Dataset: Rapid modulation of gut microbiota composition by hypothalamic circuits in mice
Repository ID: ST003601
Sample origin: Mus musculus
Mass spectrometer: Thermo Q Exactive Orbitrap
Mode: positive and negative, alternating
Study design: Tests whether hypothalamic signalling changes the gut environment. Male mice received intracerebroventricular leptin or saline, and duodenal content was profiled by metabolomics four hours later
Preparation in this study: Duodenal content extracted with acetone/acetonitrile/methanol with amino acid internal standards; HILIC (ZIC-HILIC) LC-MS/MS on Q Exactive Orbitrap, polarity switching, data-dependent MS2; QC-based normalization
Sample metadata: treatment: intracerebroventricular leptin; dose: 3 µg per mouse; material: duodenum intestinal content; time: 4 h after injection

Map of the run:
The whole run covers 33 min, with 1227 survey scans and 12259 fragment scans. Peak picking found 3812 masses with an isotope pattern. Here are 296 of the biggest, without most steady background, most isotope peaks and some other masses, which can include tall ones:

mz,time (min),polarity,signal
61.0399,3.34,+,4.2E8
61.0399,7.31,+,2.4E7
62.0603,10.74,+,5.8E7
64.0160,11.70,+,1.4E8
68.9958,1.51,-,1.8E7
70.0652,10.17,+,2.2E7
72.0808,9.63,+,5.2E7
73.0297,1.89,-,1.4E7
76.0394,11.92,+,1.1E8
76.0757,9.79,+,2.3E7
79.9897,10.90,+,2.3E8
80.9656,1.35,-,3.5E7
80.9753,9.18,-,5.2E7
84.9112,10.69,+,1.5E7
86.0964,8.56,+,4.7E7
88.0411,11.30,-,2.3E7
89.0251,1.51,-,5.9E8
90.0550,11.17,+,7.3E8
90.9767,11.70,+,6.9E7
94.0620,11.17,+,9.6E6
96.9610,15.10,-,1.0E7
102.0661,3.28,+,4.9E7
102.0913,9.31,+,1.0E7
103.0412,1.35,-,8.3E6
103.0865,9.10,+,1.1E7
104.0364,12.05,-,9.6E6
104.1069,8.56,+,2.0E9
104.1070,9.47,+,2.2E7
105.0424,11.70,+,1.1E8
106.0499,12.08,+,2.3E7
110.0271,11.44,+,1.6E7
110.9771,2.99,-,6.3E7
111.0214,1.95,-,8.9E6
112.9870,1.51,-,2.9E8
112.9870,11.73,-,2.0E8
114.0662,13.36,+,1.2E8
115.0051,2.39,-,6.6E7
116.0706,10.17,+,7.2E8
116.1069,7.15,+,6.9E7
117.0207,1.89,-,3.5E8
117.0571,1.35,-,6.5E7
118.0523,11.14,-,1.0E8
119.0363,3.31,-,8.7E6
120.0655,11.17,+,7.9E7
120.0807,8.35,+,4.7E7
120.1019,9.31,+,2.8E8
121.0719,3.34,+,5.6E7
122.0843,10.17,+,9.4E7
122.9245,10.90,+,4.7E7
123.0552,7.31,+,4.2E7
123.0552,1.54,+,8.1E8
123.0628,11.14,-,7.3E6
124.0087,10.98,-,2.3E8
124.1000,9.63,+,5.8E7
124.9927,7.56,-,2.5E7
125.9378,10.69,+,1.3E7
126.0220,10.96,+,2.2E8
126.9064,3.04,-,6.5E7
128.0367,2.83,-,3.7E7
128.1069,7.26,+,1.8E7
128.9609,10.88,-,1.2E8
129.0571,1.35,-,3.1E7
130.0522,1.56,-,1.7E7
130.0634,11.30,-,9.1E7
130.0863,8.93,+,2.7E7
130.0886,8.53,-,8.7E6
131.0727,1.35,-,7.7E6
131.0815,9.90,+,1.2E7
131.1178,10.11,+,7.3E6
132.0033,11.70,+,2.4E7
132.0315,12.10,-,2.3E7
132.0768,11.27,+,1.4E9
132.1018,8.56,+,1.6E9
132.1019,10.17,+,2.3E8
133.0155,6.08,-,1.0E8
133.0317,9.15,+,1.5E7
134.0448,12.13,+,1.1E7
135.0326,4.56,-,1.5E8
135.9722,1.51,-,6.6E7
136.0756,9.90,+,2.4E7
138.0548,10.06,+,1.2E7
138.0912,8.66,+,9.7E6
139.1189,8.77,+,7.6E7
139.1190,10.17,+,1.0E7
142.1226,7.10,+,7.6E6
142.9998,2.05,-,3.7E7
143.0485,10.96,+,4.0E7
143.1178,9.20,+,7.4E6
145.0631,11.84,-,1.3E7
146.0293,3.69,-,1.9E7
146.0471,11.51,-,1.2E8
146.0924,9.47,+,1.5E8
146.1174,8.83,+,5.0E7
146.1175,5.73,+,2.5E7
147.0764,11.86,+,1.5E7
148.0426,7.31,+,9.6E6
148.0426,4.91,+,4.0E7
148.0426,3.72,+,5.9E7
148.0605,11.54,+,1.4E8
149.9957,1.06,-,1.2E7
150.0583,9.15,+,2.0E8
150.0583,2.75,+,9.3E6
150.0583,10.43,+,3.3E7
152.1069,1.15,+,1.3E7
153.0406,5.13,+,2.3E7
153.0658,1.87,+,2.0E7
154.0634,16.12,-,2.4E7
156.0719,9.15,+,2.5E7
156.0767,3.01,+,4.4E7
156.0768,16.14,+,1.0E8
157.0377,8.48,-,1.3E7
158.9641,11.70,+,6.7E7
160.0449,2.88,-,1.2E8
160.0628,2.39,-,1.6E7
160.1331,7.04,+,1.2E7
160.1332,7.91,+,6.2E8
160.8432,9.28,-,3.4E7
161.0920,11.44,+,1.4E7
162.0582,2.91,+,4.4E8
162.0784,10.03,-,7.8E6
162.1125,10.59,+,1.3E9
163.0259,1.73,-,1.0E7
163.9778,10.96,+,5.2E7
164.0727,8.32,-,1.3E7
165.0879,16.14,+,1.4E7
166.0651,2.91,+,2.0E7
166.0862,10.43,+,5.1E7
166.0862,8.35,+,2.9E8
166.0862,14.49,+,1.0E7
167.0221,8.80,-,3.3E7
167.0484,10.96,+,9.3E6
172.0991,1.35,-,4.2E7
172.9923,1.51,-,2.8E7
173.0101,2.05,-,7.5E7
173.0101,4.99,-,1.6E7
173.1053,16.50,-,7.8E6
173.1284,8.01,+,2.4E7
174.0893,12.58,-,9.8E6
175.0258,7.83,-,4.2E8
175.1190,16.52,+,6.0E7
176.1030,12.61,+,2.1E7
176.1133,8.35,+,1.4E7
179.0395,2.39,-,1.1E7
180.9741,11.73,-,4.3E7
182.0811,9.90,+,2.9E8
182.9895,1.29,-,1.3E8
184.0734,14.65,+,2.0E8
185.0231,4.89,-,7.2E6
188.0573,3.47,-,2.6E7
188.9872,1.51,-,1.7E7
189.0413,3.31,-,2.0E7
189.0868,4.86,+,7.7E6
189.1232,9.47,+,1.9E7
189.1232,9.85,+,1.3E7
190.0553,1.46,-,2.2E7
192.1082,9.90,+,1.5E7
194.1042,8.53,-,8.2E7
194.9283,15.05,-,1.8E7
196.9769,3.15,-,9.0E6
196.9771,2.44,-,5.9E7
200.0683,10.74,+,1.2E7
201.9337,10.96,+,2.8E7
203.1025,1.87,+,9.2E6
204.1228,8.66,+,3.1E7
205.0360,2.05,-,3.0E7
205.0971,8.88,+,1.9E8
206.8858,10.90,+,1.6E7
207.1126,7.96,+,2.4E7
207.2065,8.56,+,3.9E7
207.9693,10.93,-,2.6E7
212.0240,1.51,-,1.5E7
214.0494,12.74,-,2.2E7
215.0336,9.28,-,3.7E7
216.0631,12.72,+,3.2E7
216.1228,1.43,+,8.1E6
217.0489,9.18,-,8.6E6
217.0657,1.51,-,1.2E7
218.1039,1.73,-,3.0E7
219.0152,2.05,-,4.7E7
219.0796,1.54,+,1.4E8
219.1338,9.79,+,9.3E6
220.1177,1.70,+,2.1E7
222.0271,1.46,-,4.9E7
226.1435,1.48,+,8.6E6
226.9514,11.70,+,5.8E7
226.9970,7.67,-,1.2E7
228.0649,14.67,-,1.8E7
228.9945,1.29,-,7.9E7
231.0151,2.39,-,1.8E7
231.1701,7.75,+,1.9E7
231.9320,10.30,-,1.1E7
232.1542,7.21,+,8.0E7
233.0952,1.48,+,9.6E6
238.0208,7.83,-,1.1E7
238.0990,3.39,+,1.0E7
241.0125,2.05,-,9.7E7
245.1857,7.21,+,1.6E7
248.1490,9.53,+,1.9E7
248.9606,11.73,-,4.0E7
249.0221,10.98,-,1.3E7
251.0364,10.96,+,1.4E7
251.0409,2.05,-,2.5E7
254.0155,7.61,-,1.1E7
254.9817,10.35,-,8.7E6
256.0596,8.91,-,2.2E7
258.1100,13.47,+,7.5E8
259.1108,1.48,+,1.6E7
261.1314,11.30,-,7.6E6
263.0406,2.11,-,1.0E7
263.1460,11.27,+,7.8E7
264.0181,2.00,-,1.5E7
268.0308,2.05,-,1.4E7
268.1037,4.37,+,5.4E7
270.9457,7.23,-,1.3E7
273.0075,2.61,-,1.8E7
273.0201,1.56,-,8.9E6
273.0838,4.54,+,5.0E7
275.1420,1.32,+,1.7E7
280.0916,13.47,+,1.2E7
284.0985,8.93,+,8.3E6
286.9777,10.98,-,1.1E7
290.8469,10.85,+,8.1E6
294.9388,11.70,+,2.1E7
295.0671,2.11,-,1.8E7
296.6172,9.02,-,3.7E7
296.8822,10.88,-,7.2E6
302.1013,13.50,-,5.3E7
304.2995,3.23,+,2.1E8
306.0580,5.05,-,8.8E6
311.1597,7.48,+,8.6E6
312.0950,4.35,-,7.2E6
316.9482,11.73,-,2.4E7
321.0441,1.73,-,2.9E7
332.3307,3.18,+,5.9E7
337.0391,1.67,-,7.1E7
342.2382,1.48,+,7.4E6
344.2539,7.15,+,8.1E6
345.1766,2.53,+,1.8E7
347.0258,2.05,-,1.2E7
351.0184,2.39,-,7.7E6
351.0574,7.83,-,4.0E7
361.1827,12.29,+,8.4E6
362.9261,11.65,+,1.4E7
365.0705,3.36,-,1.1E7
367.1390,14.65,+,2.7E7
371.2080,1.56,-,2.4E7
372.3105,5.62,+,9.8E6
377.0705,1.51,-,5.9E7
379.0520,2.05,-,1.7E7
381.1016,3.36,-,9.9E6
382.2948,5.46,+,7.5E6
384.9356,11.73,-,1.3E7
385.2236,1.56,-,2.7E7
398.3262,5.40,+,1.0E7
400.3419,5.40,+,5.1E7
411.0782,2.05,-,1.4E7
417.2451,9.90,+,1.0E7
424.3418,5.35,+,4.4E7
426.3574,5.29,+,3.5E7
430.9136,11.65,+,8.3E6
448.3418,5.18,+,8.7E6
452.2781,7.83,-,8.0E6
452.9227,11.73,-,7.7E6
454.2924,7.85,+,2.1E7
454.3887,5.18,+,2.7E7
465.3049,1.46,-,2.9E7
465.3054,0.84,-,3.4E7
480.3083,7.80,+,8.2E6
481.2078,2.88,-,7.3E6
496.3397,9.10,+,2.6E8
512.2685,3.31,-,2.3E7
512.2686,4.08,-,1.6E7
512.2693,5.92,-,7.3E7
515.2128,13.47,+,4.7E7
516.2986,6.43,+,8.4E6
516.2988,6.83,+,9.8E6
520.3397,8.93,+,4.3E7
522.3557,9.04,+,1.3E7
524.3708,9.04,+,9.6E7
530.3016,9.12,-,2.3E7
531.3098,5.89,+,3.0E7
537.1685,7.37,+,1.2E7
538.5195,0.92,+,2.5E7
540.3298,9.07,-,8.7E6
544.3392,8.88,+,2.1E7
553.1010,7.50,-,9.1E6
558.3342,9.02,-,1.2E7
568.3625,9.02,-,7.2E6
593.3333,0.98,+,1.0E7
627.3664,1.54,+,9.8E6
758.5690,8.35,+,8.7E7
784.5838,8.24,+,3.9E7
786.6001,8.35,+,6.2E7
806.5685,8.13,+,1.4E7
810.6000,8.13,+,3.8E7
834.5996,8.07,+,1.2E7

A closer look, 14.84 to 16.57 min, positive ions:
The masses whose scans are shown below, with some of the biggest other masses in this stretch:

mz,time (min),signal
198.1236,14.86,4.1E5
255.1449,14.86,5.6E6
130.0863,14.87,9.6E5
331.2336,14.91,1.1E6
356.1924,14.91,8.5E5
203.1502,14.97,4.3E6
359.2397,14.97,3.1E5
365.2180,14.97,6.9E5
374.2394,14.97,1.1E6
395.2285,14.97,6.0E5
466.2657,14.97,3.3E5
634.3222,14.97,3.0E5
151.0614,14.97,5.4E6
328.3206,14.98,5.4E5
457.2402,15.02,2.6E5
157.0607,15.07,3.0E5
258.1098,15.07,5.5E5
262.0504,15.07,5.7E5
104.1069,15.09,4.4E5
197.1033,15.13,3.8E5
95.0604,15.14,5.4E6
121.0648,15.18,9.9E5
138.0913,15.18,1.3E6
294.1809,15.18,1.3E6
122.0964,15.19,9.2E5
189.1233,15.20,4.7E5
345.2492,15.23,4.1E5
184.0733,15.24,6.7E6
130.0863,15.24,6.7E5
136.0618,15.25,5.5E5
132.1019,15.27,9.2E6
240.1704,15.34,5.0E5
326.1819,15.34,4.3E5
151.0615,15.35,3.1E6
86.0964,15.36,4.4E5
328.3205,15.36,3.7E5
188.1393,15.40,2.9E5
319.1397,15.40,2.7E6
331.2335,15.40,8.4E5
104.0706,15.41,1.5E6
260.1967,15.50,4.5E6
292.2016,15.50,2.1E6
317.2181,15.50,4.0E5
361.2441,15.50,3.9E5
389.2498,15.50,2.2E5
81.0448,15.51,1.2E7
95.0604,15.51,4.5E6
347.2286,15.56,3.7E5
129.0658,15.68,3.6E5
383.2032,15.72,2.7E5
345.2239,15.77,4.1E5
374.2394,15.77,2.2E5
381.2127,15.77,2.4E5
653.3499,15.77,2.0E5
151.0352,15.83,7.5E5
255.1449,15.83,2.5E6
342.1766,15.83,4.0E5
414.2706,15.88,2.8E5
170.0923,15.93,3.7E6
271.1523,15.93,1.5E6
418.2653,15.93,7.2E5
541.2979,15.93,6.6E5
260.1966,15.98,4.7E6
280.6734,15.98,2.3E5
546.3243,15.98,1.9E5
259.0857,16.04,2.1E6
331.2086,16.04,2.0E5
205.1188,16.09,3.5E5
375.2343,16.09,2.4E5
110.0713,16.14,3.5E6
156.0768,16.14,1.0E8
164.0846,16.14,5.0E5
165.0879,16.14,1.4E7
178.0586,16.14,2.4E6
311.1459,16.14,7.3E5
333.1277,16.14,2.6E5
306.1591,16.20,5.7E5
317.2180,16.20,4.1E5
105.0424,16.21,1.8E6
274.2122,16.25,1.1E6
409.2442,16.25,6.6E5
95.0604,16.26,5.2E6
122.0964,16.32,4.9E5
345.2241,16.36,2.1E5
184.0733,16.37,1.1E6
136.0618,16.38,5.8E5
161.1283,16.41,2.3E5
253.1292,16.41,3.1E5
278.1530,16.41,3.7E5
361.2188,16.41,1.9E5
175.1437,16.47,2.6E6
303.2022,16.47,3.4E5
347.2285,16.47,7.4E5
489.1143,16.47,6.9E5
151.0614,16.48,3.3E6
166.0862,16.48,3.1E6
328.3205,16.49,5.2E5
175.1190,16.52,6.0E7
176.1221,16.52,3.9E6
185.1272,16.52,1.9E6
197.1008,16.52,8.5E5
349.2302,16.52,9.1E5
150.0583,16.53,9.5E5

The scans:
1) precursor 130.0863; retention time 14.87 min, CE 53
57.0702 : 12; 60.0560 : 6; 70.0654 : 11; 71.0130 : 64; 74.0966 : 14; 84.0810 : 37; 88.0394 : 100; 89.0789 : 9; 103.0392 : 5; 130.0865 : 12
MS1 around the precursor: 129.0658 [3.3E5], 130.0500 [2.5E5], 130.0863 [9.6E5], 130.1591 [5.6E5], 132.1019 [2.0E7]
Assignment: Likely formula C6H11NO2 ([M+H]+, ion C6H12NO2+).
Peak formulas, by exact mass: 130.0865 = precursor; 88.0394 = C3H6NO2+ (C3H6 lost); 84.0810 = C5H10N+ (CH2O2 lost); 74.0966 = C4H12N+ (C2O2 lost); 71.0130 = C3H3O2+ (C3H9N lost); 70.0654 = C4H8N+ (C2H4O2 lost); 57.0702 = C4H9+ (C2H3NO2 lost)
Structure candidates for C6H11NO2 [M+H]+, most likely first: CC(C)NC(=O)C=CO (in silico): 0.09; 3-propoxyprop-2-enamide, CCCOC=CC(N)=O: 0.03; 3-hydroxy-N-propylprop-2-enamide, CCCNC(=O)C=CO: 0.03; none of these: 0.85

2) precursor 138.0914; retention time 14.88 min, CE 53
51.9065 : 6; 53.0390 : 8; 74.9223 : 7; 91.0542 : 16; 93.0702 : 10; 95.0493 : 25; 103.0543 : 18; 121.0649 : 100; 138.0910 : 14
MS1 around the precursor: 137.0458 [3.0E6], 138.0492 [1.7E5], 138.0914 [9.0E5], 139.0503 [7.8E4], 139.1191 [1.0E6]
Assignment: The ion is C8H12NO+. Class: Benzene and substituted derivatives.
Peak formulas, by exact mass: 138.0910 = precursor; 121.0649 = C8H9O+ (NH3 lost); 103.0543 = C8H7+ (H2O + NH3 lost); 95.0493 = C6H7O+ (C2H5N lost); 93.0702 = C7H9+ (CH3NO lost); 91.0542 = C7H7+ (CH5NO lost); 53.0390 = C4H5+ (C4H7NO lost)

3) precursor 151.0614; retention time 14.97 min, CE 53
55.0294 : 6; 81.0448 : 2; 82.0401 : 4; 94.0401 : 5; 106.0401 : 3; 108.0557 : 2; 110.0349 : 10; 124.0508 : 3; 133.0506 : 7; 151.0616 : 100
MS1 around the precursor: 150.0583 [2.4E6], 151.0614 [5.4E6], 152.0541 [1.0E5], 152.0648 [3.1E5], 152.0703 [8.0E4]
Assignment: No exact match. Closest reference: Hypoxanthine, O=c1[nH]cnc2[nH]cnc12 ([M+H]+ 137.0458), shifted by +14.0157 (+CH2). 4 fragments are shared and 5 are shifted. Likely C6H6N4O, observed as [M+H]+. The link is tentative.
Peak formulas, by exact mass: 151.0616 = precursor; 133.0506 = C6H5N4+ (H2O lost); 124.0508 = C5H6N3O+ (HCN lost); 110.0349 = C4H4N3O+ (C2H3N lost); 108.0557 = C5H6N3+ (HNCO lost); 106.0401 = C5H4N3+ (CH3NO lost); 94.0401 = C4H4N3+ (C2H3NO lost); 82.0401 = C3H4N3+ (C3H3NO lost); 81.0448 = C4H5N2+ (C2H2N2O lost); 55.0294 = C2H3N2+ (C4H4N2O lost)

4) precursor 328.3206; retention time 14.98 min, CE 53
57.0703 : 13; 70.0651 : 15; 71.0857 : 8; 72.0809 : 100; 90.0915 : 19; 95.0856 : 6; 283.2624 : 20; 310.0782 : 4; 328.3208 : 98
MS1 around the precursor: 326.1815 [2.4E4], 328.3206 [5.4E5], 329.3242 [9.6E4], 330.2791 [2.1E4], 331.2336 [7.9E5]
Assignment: Likely formula C20H41NO2 ([M+H]+, ion C20H42NO2+). Class: Fatty Acyls.
Peak formulas, by exact mass: 328.3208 = precursor; 95.0856 = C7H11+; 90.0915 = C4H12NO+; 72.0809 = C4H10N+; 71.0857 = C5H11+; 70.0651 = C4H8N+; 57.0703 = C4H9+
Structure candidates for C20H41NO2 [M+H]+, most likely first: 2-(dimethylamino)ethyl hexadecanoate, CCCCCCCCCCCCCCCC(=O)OCCN(C)C: 0.16; 1-(dimethylamino)ethyl hexadecanoate, CCCCCCCCCCCCCCCC(=O)OC(C)N(C)C: 0.09; none of these: 0.75

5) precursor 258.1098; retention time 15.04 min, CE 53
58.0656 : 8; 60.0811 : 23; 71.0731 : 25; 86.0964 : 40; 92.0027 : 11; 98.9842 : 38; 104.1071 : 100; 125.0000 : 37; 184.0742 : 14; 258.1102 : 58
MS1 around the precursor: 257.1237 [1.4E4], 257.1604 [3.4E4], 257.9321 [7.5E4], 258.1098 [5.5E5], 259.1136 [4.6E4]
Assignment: C8H21NO6P, seen as [M]+. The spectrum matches Glycero-3-phosphocholine, C[N+](C)(C)CCOP(=O)(O)OCC(O)CO (MSI level 2). Isomers are not excluded.
Peak formulas, by exact mass: 258.1102 = precursor; 184.0742 = C5H15NO4P+ phosphocholine head group; 125.0000 = C2H6O4P+; 104.1071 = C5H14NO+ choline; 98.9842 = H4O4P+; 86.0964 = C5H12N+; 60.0811 = C3H10N+ protonated trimethylamine; 58.0656 = C3H8N+ dimethyliminium

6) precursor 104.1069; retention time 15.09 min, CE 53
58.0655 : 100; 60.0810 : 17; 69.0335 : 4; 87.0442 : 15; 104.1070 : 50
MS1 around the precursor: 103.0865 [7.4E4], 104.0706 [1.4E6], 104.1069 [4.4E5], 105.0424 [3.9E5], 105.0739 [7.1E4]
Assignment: The ion is C5H14NO+. Class: Organonitrogen compounds. May be an in-source fragment.
Peak formulas, by exact mass: 104.1070 = precursor; 60.0810 = C3H10N+ (C2H4O lost); 58.0655 = C3H8N+ (C2H6O lost)

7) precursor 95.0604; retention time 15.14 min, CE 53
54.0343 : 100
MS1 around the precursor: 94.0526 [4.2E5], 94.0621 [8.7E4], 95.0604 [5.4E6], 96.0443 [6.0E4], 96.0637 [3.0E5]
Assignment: The ion is C5H7N2+.
Peak formulas, by exact mass: 54.0343 = C3H4N+ (C2H3N lost)

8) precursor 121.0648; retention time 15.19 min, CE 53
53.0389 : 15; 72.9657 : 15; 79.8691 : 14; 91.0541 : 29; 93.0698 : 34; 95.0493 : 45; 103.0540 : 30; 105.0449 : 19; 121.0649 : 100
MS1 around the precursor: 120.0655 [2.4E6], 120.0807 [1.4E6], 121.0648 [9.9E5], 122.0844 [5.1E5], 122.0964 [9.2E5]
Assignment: The ion is C8H9O+.
Peak formulas, by exact mass: 121.0649 = precursor; 103.0540 = C8H7+ (H2O lost); 95.0493 = C6H7O+ (C2H2 lost); 93.0698 = C7H9+ (CO lost); 91.0541 = C7H7+ (CH2O lost); 53.0389 = C4H5+ (C4H4O lost)

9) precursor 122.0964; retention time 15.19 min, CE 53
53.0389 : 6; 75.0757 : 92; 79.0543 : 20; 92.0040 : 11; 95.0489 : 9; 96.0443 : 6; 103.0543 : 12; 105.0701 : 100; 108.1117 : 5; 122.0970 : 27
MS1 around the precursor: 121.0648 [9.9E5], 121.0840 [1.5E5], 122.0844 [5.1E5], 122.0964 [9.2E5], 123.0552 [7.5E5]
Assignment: The ion is C8H12N+.
Peak formulas, by exact mass: 122.0970 = precursor; 105.0701 = C8H9+ (NH3 lost); 79.0543 = C6H7+ (C2H5N lost); 53.0389 = C4H5+ (C4H7N lost)

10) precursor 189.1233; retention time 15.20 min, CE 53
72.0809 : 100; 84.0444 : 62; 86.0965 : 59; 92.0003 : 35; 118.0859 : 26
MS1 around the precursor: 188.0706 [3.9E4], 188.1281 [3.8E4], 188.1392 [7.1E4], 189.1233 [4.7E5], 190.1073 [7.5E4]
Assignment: Likely formula C8H16N2O3 ([M+H]+, ion C8H17N2O3+). Class: Carboxylic acids and derivatives.
Peak formulas, by exact mass: 118.0859 = C5H12NO2+ (C3H5NO lost); 86.0965 = C5H12N+; 84.0444 = C4H6NO+; 72.0809 = C4H10N+
Structure candidates for C8H16N2O3 [M+H]+, most likely first: Ala-Val, CC(N)C(=O)NC(C(=O)O)C(C)C: 0.22; none of these: 0.78

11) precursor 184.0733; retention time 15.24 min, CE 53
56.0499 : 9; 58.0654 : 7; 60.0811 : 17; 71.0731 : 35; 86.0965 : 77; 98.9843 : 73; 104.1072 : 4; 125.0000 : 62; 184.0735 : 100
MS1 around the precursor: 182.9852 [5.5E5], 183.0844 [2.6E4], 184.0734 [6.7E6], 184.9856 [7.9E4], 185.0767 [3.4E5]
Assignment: The ion is C5H15NO4P+.
Peak formulas, by exact mass: 184.0735 = precursor; 125.0000 = C2H6O4P+ (C3H9N lost); 104.1072 = C5H14NO+ (HPO3 lost); 98.9843 = H4O4P+ (C5H11N lost); 86.0965 = C5H12N+ (H3PO4 lost); 60.0811 = C3H10N+; 58.0654 = C3H8N+; 56.0499 = C3H6N+

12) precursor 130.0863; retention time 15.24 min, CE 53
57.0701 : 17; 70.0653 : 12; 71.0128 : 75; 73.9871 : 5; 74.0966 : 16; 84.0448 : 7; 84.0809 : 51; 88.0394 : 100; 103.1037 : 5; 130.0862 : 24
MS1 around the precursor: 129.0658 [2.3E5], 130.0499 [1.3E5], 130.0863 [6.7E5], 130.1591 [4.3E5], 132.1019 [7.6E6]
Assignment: Likely formula C6H11NO2 ([M+H]+, ion C6H12NO2+). Class: Carboxylic acids and derivatives.
Peak formulas, by exact mass: 130.0862 = precursor; 88.0394 = C3H6NO2+ (C3H6 lost); 84.0809 = C5H10N+ (CH2O2 lost); 84.0448 = C4H6NO+ (C2H6O lost); 74.0966 = C4H12N+ (C2O2 lost); 71.0128 = C3H3O2+ (C3H9N lost); 70.0653 = C4H8N+ (C2H4O2 lost); 57.0701 = C4H9+ (C2H3NO2 lost)
Structure candidates for C6H11NO2 [M+H]+, most likely first: Pipecolic acid, O=C(O)C1CCCCN1: 0.33; 2-iminohexanoic acid, CCCCC(=N)C(=O)O: 0.04; none of these: 0.63

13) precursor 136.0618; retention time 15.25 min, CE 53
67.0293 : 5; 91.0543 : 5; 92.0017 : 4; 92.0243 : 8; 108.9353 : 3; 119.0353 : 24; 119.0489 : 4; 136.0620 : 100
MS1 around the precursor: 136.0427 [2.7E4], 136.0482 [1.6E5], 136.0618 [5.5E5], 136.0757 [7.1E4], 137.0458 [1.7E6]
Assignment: The ion is C5H6N5+. Class: Imidazopyrimidines.
Peak formulas, by exact mass: 136.0620 = precursor; 119.0353 = C5H3N4+ (NH3 lost); 92.0243 = C4H2N3+ (CH4N2 lost); 67.0293 = C3H3N2+ (C2H3N3 lost)

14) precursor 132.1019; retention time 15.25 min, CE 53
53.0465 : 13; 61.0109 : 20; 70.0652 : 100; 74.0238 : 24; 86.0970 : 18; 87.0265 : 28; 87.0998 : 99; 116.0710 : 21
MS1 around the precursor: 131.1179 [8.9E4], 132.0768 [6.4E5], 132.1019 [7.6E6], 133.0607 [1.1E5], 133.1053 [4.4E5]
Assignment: Likely formula C6H13NO2 ([M+H]+, ion C6H14NO2+). Class: Carboxylic acids and derivatives.
Peak formulas, by exact mass: 116.0710 = C5H10NO2+ (CH4 lost); 86.0970 = C5H12N+ (CH2O2 lost); 74.0238 = C2H4NO2+ (C4H10 lost); 70.0652 = C4H8N+ (C2H6O2 lost)
Structure candidates for C6H13NO2 [M+H]+, most likely first: Leucine, CC(C)CC(N)C(=O)O: 0.44; Isoleucine, CCC(C)C(N)C(=O)O: 0.12; none of these: 0.44

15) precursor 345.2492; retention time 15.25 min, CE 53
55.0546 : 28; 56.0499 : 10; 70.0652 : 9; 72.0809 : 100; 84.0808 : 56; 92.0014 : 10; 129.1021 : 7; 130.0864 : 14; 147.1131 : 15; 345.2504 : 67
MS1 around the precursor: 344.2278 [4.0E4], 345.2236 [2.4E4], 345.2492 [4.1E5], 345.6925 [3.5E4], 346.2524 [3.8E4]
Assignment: Tentatively valylvalyllysine, CC(C)C(N)C(=O)NC(C(=O)NC(CCCCN)C(=O)O)C(C)C or a related isomer (C16H32N4O4, [M+H]+). Class: Polypeptides.
Peak formulas, by exact mass: 345.2504 = precursor; 147.1131 = C6H15N2O2+; 130.0864 = C6H12NO2+; 129.1021 = C6H13N2O+; 84.0808 = C5H10N+; 72.0809 = C4H10N+; 70.0652 = C4H8N+; 56.0499 = C3H6N+; 55.0546 = C4H7+

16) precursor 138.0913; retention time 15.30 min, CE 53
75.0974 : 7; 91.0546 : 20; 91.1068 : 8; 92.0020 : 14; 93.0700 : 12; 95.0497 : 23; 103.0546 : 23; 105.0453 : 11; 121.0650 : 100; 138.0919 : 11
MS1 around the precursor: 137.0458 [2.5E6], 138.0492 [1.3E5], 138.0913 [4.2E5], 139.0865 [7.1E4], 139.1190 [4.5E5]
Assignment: The ion is C8H12NO+. Class: Benzene and substituted derivatives.
Peak formulas, by exact mass: 138.0919 = precursor; 121.0650 = C8H9O+ (NH3 lost); 103.0546 = C8H7+ (H2O + NH3 lost); 95.0497 = C6H7O+ (C2H5N lost); 93.0700 = C7H9+ (CH3NO lost); 91.0546 = C7H7+ (CH5NO lost)

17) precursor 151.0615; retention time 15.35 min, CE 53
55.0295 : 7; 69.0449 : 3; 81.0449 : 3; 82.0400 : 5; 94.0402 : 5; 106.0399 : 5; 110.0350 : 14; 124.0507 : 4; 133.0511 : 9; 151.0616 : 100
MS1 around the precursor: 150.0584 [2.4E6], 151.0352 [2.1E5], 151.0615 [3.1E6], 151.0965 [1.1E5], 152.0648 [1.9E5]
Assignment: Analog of Hypoxanthine (O=c1[nH]cnc2[nH]cnc12); mass difference +14.0157, +CH2. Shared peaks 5, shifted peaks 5. So [M+H]+ of C6H6N4O. The formula is firmer than the structure.
Peak formulas, by exact mass: 151.0616 = precursor; 133.0511 = C6H5N4+ (H2O lost); 124.0507 = C5H6N3O+ (HCN lost); 110.0350 = C4H4N3O+ (C2H3N lost); 106.0399 = C5H4N3+ (CH3NO lost); 94.0402 = C4H4N3+ (C2H3NO lost); 82.0400 = C3H4N3+ (C3H3NO lost); 81.0449 = C4H5N2+ (C2H2N2O lost); 69.0449 = C3H5N2+ (C3H2N2O lost); 55.0295 = C2H3N2+ (C4H4N2O lost)

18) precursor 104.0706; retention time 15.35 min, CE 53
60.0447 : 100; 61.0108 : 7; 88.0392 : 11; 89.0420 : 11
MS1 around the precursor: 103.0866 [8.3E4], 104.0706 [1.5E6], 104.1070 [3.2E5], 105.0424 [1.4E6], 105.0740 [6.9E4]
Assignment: The ion is C4H10NO2+.
Peak formulas, by exact mass: 88.0392 = C3H6NO2+ (CH4 lost); 60.0447 = C2H6NO+ (C2H4O lost)

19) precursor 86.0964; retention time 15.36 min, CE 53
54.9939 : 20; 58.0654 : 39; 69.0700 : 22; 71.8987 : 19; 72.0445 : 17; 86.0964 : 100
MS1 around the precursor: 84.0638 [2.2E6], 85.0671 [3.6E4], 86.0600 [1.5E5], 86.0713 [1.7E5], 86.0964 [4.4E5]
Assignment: The ion is C5H12N+. May be an in-source fragment.
Peak formulas, by exact mass: 86.0964 = precursor; 69.0700 = C5H9+ (NH3 lost); 58.0654 = C3H8N+ (C2H4 lost)

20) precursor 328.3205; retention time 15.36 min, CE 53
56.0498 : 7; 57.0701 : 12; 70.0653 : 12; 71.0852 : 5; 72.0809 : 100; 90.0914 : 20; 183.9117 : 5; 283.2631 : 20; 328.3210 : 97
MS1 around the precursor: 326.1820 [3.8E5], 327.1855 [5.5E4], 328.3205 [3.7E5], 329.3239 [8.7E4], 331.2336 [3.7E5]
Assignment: Likely formula C20H41NO2 ([M+H]+, ion C20H42NO2+). Class: Fatty Acyls.
Peak formulas, by exact mass: 328.3210 = precursor; 283.2631 = C18H35O2+ (C2H7N lost); 90.0914 = C4H12NO+; 72.0809 = C4H10N+; 71.0852 = C5H11+; 70.0653 = C4H8N+; 57.0701 = C4H9+; 56.0498 = C3H6N+
Structure candidates for C20H41NO2 [M+H]+, most likely first: 2-(dimethylamino)ethyl hexadecanoate, CCCCCCCCCCCCCCCC(=O)OCCN(C)C: 0.16; 1-(dimethylamino)ethyl hexadecanoate, CCCCCCCCCCCCCCCC(=O)OC(C)N(C)C: 0.09; none of these: 0.75

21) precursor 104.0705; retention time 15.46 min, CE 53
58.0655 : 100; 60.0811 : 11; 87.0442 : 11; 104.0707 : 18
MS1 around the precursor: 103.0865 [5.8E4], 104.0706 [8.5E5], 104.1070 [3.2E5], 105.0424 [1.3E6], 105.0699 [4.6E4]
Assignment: Likely formula C4H9NO2 ([M+H]+, ion C4H10NO2+).
Peak formulas, by exact mass: 104.0707 = precursor; 87.0442 = C4H7O2+ (NH3 lost); 60.0811 = C3H10N+ (CO2 lost); 58.0655 = C3H8N+ (CH2O2 lost)

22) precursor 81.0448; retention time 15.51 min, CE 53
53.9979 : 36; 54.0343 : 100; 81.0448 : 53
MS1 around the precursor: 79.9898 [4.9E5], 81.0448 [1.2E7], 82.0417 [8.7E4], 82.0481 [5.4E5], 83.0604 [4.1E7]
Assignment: Likely formula C4H4N2 ([M+H]+, ion C4H5N2+).
Peak formulas, by exact mass: 81.0448 = precursor; 54.0343 = C3H4N+ (HCN lost)

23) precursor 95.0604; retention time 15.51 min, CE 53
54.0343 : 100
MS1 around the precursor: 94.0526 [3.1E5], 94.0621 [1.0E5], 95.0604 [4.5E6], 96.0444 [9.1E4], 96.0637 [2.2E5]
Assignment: The ion is C5H7N2+.
Peak formulas, by exact mass: 54.0343 = C3H4N+ (C2H3N lost)

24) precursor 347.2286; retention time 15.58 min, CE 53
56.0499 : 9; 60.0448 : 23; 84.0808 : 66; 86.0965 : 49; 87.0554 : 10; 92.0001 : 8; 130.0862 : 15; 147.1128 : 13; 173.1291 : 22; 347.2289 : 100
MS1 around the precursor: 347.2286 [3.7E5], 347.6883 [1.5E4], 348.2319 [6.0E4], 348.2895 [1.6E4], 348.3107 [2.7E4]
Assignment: Likely formula C15H30N4O5 ([M+H]+, ion C15H31N4O5+). Class: Polypeptides.
Peak formulas, by exact mass: 347.2289 = precursor; 173.1291 = C8H17N2O2+; 147.1128 = C6H15N2O2+; 130.0862 = C6H12NO2+; 92.0001 = C4N2O+•; 87.0554 = C3H7N2O+; 86.0965 = C5H12N+; 84.0808 = C5H10N+; 60.0448 = C2H6NO+; 56.0499 = C3H6N+
Structure candidates for C15H30N4O5 [M+H]+, most likely first: serylisoleucyllysine, CCC(C)C(NC(=O)C(N)CO)C(=O)NC(CCCCN)C(=O)O: 0.23; none of these: 0.77

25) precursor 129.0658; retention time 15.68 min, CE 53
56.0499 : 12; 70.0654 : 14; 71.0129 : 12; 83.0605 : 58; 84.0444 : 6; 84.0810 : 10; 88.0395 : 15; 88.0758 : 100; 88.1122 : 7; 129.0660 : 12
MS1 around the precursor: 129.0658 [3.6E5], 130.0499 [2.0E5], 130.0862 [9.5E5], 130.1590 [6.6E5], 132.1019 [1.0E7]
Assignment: Likely formula C5H8N2O2 ([M+H]+, ion C5H9N2O2+).
Peak formulas, by exact mass: 129.0660 = precursor; 88.0395 = C3H6NO2+ (C2H3N lost); 84.0444 = C4H6NO+ (CH3NO lost); 83.0605 = C4H7N2+ (CH2O2 lost); 71.0129 = C3H3O2+ (C2H6N2 lost); 70.0654 = C4H8N+ (CHNO2 lost); 56.0499 = C3H6N+ (C2H3NO2 lost)
Structure candidates for C5H8N2O2 [M+H]+, most likely first: 2-methyl-4,5-dihydro-1H-imidazole-5-carboxylic acid, CC1=NCC(C(=O)O)N1: 0.10; 1,2,5,6-tetrahydropyrimidine-6-carboxylic acid, O=C(O)C1CC=NCN1: 0.05; none of these: 0.85

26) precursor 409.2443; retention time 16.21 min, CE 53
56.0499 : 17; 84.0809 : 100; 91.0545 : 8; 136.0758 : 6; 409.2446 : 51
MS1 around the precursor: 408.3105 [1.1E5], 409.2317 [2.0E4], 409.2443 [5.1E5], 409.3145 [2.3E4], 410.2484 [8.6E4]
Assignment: Tentative formulas, best first: C20H33N4O5+ 0.63. Top candidate: [M+H]+ of C20H32N4O5. Under C20H33N4O5+: assigned ions: 136.0758 C8H10NO+, 91.0545 C7H7+, 84.0809 C5H10N+, 56.0499 C3H6N+.

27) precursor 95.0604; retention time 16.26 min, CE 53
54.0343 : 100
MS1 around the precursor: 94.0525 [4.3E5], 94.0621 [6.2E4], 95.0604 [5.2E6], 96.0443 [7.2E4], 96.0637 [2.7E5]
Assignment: The ion is C5H7N2+.
Peak formulas, by exact mass: 54.0343 = C3H4N+ (C2H3N lost)

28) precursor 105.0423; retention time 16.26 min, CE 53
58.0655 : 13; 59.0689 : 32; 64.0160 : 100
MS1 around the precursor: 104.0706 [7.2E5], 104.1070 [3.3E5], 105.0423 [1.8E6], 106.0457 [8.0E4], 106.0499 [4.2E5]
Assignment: The ion is C4H6N2Na+. Another ion of the same compound would help confirm this.
Peak formulas, by exact mass: 64.0160 = C2H3NNa+ (C2H3N lost)

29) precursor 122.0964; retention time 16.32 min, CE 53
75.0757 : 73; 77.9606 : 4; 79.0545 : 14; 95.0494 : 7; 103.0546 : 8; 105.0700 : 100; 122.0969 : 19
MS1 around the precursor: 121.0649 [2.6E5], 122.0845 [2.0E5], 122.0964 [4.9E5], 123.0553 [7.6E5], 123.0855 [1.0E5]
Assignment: The ion is C8H12N+.
Peak formulas, by exact mass: 122.0969 = precursor; 105.0700 = C8H9+ (NH3 lost); 79.0545 = C6H7+ (C2H5N lost)

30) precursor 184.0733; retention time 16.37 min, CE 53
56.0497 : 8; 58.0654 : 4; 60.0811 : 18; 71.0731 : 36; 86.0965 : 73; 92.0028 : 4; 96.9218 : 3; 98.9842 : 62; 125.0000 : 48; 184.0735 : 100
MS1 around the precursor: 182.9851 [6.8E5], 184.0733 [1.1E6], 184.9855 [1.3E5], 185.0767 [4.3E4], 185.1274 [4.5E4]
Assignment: The ion is C5H15NO4P+.
Peak formulas, by exact mass: 184.0735 = precursor; 125.0000 = C2H6O4P+ (C3H9N lost); 98.9842 = H4O4P+ (C5H11N lost); 86.0965 = C5H12N+ (H3PO4 lost); 60.0811 = C3H10N+; 58.0654 = C3H8N+; 56.0497 = C3H6N+

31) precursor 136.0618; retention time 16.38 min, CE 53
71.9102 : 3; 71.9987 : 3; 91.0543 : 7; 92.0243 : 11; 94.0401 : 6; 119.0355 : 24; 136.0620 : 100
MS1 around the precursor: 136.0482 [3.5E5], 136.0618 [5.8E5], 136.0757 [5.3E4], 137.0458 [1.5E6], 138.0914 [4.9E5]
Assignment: The ion is C5H6N5+. Class: Imidazopyrimidines.
Peak formulas, by exact mass: 136.0620 = precursor; 119.0355 = C5H3N4+ (NH3 lost); 94.0401 = C4H4N3+ (CH2N2 lost); 92.0243 = C4H2N3+ (CH4N2 lost)

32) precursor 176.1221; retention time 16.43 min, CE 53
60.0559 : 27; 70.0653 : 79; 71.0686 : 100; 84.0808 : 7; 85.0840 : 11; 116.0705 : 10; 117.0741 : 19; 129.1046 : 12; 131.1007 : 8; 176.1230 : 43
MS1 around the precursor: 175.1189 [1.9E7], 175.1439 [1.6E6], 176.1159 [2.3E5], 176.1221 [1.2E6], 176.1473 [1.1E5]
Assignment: The ion is C6H15N4O2+. The selected precursor is its M+1 isotope peak.

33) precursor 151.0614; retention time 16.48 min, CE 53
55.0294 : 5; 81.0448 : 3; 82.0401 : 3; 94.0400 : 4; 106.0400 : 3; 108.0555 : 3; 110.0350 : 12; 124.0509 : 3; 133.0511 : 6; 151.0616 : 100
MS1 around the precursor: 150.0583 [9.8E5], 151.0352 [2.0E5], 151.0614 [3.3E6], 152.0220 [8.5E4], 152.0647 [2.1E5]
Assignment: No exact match. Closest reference: Hypoxanthine, O=c1[nH]cnc2[nH]cnc12 ([M+H]+ 137.0458), shifted by +14.0157 (+CH2). 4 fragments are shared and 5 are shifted. Formula C6H6N4O, [M+H]+. The link is tentative.
Peak formulas, by exact mass: 151.0616 = precursor; 133.0511 = C6H5N4+ (H2O lost); 124.0509 = C5H6N3O+ (HCN lost); 110.0350 = C4H4N3O+ (C2H3N lost); 108.0555 = C5H6N3+ (HNCO lost); 106.0400 = C5H4N3+ (CH3NO lost); 94.0400 = C4H4N3+ (C2H3NO lost); 82.0401 = C3H4N3+ (C3H3NO lost); 81.0448 = C4H5N2+ (C2H2N2O lost); 55.0294 = C2H3N2+ (C4H4N2O lost)

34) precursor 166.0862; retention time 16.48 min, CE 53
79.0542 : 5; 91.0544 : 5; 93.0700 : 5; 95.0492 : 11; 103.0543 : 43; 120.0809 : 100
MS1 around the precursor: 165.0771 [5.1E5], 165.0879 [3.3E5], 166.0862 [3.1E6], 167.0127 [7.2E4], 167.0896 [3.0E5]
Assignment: Level 2: Phenylalanine | C9H11NO2 | [M+H]+ | NC(Cc1ccccc1)C(=O)O. Class: Organic acids and derivatives / Carboxylic acids and derivatives.
Peak formulas, by exact mass: 120.0809 = C8H10N+ phenylalanine immonium; 103.0543 = C8H7+ (CH5NO2 lost); 95.0492 = C6H7O+ (C3H5NO lost); 93.0700 = C7H9+ (*Cc1ccccc1); 91.0544 = C7H7+ benzyl/tropylium; 79.0542 = C6H7+ (*c1ccccc1)

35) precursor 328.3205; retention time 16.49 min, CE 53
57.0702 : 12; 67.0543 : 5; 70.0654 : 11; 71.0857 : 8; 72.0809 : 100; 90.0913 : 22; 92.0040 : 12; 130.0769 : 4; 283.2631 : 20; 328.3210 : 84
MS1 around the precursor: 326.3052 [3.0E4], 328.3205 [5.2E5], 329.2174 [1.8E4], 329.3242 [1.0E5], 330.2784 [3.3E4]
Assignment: Likely formula C20H41NO2 ([M+H]+, ion C20H42NO2+). Class: Fatty Acyls.
Peak formulas, by exact mass: 328.3210 = precursor; 283.2631 = C18H35O2+ (C2H7N lost); 90.0913 = C4H12NO+; 72.0809 = C4H10N+; 71.0857 = C5H11+; 70.0654 = C4H8N+; 67.0543 = C5H7+; 57.0702 = C4H9+
Structure candidates for C20H41NO2 [M+H]+, most likely first: 2-(dimethylamino)ethyl hexadecanoate, CCCCCCCCCCCCCCCC(=O)OCCN(C)C: 0.16; 1-(dimethylamino)ethyl hexadecanoate, CCCCCCCCCCCCCCCC(=O)OC(C)N(C)C: 0.09; none of these: 0.75

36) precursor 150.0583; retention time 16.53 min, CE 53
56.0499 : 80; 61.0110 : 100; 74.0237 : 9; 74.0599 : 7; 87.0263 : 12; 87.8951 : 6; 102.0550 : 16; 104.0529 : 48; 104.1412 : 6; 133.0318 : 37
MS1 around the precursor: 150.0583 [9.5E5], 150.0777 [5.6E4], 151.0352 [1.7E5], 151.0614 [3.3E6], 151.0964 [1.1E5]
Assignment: Methionine, C5H11NO2S, [M+H]+, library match (level 2). SMILES CSCCC(N)C(=O)O A positional isomer or stereoisomer could give the same spectrum. Belongs to Organic acids and derivatives / Carboxylic acids and derivatives.
Peak formulas, by exact mass: 133.0318 = C5H9O2S+ (NH3 lost); 104.0529 = C4H10NS+ (CH2O2 lost); 102.0550 = C4H8NO2+ (CH4S lost); 87.0263 = C4H7S+ (CH5NO2 lost); 74.0599 = C3H8NO+ (C2H4OS lost); 74.0237 = C2H4NO2+ (C3H8S lost); 61.0110 = C2H5S+ (C3H7NO2 lost); 56.0499 = C3H6N+ (C2H6O2S lost)

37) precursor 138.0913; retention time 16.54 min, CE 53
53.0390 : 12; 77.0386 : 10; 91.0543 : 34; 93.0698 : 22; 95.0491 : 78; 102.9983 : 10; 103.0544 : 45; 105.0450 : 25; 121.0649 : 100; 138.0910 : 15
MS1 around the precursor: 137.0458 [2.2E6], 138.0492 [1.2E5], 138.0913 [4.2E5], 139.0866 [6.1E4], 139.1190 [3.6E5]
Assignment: The ion is C8H12NO+. Class: Benzene and substituted derivatives.
Peak formulas, by exact mass: 138.0910 = precursor; 121.0649 = C8H9O+ (NH3 lost); 103.0544 = C8H7+ (H2O + NH3 lost); 95.0491 = C6H7O+ (C2H5N lost); 93.0698 = C7H9+ (CH3NO lost); 91.0543 = C7H7+ (CH5NO lost); 77.0386 = C6H5+ (C2H7NO lost); 53.0390 = C4H5+ (C4H7NO lost)

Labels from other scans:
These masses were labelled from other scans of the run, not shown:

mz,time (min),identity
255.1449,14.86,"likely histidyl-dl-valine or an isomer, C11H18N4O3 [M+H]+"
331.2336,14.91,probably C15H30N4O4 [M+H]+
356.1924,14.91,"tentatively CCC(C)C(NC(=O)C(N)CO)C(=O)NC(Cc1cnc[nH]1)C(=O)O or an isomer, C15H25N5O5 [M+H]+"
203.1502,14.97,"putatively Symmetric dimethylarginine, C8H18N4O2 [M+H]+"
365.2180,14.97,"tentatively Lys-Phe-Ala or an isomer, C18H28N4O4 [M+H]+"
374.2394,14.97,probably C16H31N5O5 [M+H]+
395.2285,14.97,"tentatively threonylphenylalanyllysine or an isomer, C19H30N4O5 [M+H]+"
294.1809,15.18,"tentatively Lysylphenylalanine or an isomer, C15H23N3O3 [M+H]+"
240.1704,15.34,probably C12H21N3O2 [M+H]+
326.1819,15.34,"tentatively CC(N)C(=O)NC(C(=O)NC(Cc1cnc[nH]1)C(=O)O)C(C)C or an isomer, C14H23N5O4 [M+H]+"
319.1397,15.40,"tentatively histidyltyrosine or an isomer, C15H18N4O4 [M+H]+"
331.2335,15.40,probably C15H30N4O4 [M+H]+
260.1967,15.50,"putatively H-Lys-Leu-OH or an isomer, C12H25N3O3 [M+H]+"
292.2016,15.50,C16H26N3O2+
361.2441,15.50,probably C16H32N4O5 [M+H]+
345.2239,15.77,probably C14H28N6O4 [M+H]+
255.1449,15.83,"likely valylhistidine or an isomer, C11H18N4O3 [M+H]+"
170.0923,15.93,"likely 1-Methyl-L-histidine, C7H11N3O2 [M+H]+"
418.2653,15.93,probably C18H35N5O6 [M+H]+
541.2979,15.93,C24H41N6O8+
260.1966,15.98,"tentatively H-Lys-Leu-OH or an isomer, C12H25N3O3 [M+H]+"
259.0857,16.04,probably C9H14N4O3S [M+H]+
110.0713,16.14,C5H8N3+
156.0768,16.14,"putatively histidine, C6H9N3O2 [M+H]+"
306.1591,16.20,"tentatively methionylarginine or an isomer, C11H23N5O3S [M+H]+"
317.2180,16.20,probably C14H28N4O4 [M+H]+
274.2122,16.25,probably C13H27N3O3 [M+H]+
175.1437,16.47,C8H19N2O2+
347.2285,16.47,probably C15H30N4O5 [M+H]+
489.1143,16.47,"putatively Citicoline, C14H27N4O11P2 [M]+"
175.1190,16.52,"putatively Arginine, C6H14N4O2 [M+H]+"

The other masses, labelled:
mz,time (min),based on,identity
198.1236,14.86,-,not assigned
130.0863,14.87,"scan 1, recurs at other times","probably C6H11NO2 [M+H]+ (perhaps background, or a peak's tail)"
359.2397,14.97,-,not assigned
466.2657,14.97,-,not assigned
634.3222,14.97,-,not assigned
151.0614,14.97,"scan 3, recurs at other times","probably C6H6N4O [M+H]+ (perhaps background, or a peak's tail)"
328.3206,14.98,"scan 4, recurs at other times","probably C20H41NO2 [M+H]+ (perhaps background, or a peak's tail)"
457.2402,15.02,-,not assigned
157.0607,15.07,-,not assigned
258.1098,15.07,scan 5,"putatively Glycero-3-phosphocholine, C8H21NO6P [M]+"
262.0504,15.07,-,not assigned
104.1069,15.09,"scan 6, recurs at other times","C5H14NO+ (perhaps background, or a peak's tail)"
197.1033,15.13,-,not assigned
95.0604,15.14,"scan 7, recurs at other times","C5H7N2+ (perhaps background, or a peak's tail)"
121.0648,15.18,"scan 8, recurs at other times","C8H9O+ (perhaps background, or a peak's tail)"
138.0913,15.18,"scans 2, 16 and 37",C8H12NO+
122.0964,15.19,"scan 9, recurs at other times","C8H12N+ (perhaps background, or a peak's tail)"
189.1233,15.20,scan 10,probably C8H16N2O3 [M+H]+
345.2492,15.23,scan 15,"tentatively valylvalyllysine or an isomer, C16H32N4O4 [M+H]+"
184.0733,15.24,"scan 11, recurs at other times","C5H15NO4P+ (perhaps background, or a peak's tail)"
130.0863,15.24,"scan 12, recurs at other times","probably C6H11NO2 [M+H]+ (perhaps background, or a peak's tail)"
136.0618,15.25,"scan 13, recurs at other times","C5H6N5+ (perhaps background, or a peak's tail)"
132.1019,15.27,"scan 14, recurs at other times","probably C6H13NO2 [M+H]+ (perhaps background, or a peak's tail)"
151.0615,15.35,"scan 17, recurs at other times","probably C6H6N4O [M+H]+ (perhaps background, or a peak's tail)"
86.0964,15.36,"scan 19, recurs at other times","C5H12N+ (perhaps background, or a peak's tail)"
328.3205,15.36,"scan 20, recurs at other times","probably C20H41NO2 [M+H]+ (perhaps background, or a peak's tail)"
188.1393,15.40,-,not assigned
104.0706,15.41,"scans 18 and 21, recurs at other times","probably C4H9NO2 [M+H]+ (perhaps background, or a peak's tail)"
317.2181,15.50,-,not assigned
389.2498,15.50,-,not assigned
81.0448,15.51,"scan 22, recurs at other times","probably C4H4N2 [M+H]+ (perhaps background, or a peak's tail)"
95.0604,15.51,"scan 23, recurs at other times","C5H7N2+ (perhaps background, or a peak's tail)"
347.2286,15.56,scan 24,probably C15H30N4O5 [M+H]+
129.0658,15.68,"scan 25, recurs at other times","probably C5H8N2O2 [M+H]+ (perhaps background, or a peak's tail)"
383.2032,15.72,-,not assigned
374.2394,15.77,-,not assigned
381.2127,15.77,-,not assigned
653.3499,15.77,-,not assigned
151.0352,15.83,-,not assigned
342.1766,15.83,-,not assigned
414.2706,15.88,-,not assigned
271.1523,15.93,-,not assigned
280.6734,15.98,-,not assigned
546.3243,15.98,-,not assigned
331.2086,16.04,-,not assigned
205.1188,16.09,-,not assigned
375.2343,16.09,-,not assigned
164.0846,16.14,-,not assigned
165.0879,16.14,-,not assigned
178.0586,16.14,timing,probably [M+Na]+ of the molecule that gives 156.0768 (putatively histidine)
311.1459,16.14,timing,probably [2M+H]+ of the molecule that gives 156.0768 (putatively histidine)
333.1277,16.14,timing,probably [2M+Na]+ of the molecule that gives 156.0768 (putatively histidine)
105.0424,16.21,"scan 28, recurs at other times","probably C4H6N2Na+ (perhaps background, or a peak's tail)"
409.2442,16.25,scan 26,not assigned
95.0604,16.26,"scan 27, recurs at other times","C5H7N2+ (perhaps background, or a peak's tail)"
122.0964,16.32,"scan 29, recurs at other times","C8H12N+ (perhaps background, or a peak's tail)"
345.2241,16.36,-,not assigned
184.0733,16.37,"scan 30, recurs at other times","C5H15NO4P+ (perhaps background, or a peak's tail)"
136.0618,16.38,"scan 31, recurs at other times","C5H6N5+ (perhaps background, or a peak's tail)"
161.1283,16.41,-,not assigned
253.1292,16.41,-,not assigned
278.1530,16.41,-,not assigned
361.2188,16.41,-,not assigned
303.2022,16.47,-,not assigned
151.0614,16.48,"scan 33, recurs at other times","probably C6H6N4O [M+H]+ (perhaps background, or a peak's tail)"
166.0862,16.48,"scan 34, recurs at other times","putatively Phenylalanine, C9H11NO2 [M+H]+ (perhaps background, or a peak's tail)"
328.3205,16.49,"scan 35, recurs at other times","probably C20H41NO2 [M+H]+ (perhaps background, or a peak's tail)"
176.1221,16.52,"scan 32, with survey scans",probably an isotope peak of 175.1190
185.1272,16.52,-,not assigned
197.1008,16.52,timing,probably [M+Na]+ of the molecule that gives 175.1190 (putatively Arginine)
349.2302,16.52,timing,probably [2M+H]+ of the molecule that gives 175.1190 (putatively Arginine)
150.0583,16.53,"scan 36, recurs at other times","putatively Methionine, C5H11NO2S [M+H]+ (perhaps background, or a peak's tail)"

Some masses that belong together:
- At 16.14 min, 4 masses probably come from one molecule, putatively histidine (C6H9N3O2): 156.0768 [M+H]+, 178.0586 [M+Na]+, 311.1459 [2M+H]+ and 333.1277 [2M+Na]+.
- At 16.52 min, 3 masses probably come from one molecule, putatively Arginine (C6H14N4O2): 175.1190 [M+H]+, 197.1008 [M+Na]+ and 349.2302 [2M+H]+.